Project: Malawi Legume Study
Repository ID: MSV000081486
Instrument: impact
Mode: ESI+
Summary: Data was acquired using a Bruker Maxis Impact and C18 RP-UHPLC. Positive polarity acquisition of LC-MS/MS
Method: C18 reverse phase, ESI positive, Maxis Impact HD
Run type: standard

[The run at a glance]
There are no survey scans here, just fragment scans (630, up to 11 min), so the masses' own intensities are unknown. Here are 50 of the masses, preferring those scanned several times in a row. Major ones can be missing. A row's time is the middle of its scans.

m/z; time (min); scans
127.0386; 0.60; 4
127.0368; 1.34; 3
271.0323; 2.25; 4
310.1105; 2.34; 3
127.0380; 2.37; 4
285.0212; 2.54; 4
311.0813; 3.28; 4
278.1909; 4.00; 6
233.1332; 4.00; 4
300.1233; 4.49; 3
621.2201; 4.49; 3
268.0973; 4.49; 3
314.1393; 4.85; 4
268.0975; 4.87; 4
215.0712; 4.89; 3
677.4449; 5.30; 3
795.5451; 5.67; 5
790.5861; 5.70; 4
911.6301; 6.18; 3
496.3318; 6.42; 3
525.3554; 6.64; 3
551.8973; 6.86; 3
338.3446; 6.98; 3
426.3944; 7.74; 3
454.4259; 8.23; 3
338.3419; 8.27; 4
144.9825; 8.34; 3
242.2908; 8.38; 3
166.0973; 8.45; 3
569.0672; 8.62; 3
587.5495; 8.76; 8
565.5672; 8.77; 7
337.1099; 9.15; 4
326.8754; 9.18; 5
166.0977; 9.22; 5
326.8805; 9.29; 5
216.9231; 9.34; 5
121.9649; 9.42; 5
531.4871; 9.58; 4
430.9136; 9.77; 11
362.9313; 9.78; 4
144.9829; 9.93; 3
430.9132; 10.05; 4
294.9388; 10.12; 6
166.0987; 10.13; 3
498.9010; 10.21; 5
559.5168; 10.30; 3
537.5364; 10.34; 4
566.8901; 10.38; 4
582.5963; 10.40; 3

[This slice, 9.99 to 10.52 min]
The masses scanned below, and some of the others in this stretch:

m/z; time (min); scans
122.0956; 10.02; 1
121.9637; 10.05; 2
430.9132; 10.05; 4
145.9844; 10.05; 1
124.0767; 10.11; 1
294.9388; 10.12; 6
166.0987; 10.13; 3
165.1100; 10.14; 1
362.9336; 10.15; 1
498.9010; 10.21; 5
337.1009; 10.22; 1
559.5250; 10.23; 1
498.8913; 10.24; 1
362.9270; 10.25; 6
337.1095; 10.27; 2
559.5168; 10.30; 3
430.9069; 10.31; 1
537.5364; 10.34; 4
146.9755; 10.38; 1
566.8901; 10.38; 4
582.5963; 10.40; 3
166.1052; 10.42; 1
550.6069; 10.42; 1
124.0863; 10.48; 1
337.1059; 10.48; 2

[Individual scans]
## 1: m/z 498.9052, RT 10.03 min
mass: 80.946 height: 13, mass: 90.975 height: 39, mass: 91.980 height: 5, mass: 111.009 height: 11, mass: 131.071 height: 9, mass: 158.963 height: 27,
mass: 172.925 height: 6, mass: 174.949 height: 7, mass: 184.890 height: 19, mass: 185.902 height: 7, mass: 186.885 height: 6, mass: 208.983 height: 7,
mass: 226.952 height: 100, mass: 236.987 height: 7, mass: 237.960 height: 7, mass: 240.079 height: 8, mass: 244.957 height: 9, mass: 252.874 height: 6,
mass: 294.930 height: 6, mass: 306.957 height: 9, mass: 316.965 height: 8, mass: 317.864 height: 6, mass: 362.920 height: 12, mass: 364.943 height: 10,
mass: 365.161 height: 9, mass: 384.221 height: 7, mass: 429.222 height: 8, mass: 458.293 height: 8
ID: Likely salt cluster ion. A better scan would help confirm this. Estimated probability 0.71.

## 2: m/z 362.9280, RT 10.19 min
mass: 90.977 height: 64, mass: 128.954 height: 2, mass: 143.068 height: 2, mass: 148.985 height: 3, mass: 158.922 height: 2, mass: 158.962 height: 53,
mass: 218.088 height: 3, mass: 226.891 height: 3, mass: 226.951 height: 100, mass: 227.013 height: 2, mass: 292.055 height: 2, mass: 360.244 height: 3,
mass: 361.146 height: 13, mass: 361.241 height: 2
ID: Likely salt cluster ion. Estimated probability 0.80.

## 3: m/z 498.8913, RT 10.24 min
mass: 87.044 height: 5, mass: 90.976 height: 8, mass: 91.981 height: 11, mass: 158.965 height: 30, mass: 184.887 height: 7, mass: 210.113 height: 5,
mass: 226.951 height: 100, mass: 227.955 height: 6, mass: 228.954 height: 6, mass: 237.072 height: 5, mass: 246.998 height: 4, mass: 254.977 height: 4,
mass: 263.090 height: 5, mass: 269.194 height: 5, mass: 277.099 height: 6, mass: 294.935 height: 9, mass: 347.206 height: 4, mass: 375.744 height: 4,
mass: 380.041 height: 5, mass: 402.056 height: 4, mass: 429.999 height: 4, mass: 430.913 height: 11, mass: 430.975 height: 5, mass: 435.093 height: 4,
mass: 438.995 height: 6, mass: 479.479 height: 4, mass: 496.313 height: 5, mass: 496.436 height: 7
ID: Likely inorganic or metal-containing ion. A better scan would help confirm this. Estimated probability 0.61.

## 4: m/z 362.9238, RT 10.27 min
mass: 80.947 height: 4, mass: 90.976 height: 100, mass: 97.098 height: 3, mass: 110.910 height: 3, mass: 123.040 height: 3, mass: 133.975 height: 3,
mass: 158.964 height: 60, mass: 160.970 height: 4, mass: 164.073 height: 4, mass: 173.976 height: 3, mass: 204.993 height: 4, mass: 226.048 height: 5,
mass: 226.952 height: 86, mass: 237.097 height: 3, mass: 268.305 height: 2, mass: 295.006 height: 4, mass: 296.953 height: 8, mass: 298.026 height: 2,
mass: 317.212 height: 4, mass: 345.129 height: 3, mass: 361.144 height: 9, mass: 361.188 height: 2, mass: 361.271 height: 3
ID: Likely salt cluster ion. Estimated probability 0.80.

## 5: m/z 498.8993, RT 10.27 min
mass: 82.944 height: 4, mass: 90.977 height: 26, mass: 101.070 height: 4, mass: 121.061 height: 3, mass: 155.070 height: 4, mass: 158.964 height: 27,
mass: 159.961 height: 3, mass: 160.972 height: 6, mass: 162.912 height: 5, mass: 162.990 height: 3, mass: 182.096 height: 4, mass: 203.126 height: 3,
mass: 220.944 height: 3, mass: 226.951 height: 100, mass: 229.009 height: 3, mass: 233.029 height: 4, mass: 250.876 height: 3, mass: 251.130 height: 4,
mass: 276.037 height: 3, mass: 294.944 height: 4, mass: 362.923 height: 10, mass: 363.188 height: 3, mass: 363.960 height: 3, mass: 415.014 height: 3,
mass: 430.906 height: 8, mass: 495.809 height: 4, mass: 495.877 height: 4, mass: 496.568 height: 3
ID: Likely salt cluster ion. Estimated probability 0.80.

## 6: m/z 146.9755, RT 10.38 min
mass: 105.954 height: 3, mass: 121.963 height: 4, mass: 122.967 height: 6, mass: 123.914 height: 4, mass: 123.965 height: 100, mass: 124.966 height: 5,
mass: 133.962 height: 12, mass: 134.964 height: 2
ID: Likely inorganic or metal-containing ion. Estimated probability 0.80.

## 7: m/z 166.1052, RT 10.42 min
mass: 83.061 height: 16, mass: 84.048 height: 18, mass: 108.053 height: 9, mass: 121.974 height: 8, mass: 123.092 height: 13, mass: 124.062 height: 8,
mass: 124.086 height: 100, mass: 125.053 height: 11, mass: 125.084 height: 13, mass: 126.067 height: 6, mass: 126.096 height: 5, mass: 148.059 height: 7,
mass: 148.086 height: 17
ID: No confident match or formula.

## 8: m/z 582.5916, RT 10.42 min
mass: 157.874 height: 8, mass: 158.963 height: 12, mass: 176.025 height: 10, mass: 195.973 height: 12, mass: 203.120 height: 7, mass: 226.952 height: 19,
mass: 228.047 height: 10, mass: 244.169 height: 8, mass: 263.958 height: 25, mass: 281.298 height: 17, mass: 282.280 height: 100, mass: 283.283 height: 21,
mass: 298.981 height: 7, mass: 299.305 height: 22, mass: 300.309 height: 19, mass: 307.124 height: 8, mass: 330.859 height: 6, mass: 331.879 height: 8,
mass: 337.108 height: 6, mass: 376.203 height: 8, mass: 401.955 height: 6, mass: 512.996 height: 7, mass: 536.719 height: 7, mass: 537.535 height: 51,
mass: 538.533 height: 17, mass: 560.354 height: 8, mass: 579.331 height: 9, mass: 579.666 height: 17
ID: Tentatively N-[2-(hexadecanoylamino)ethyl]octadecanamide, CCCCCCCCCCCCCCCCCC(=O)NCCNC(=O)CCCCCCCCCCCCCCC or a related isomer (C36H72N2O2, [M+NH4]+). A better scan would help confirm this. Estimated probability 0.69.
Assigned peaks:
m/z 538.533 C33H68N3O2+ (C3H8 lost)
m/z 537.535 C34H69N2O2+ (C2H7N lost)
m/z 299.305 C18H39N2O+
m/z 282.280 C18H36NO+

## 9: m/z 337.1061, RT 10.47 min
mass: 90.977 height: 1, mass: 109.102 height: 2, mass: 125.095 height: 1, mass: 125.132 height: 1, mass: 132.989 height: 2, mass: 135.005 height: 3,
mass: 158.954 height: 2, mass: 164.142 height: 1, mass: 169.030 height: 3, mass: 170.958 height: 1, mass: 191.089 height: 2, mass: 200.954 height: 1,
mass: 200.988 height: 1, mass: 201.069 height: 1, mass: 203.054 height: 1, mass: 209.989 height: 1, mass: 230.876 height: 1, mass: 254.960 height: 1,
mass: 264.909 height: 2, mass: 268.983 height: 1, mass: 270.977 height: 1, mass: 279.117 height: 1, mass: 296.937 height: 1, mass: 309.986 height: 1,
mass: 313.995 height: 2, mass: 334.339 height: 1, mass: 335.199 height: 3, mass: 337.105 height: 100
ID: Ion formula probably C18H18NaO5+. A better scan would help confirm this.

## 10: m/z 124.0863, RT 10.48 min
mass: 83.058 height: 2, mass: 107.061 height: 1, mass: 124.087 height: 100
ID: Composition C6H10N3+; not identified further. A better scan would help confirm this.

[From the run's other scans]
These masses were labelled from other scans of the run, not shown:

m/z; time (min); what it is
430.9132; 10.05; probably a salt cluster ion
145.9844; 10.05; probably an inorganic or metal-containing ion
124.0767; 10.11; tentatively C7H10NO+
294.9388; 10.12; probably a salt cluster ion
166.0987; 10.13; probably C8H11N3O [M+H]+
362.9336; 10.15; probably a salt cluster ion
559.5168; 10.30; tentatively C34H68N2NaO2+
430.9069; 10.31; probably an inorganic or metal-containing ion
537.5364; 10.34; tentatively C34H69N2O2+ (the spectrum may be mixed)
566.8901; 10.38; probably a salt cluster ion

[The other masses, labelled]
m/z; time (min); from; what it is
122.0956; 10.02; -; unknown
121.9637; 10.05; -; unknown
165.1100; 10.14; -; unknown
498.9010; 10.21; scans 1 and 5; probably a salt cluster ion
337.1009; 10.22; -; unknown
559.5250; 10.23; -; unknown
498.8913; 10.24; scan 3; probably an inorganic or metal-containing ion
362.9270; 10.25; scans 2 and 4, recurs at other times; probably a salt cluster ion (perhaps background, or a peak's tail)
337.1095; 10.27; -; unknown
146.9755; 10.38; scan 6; probably an inorganic or metal-containing ion
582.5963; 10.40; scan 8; tentatively N-[2-(hexadecanoylamino)ethyl]octadecanamide or an isomer, C36H72N2O2 [M+NH4]+, usually a lab contaminant
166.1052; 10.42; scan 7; unknown
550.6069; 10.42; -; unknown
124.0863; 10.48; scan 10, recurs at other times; probably C6H10N3+ (perhaps background, or a peak's tail)
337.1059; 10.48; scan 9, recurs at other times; tentatively C18H18NaO5+ (perhaps background, or a peak's tail)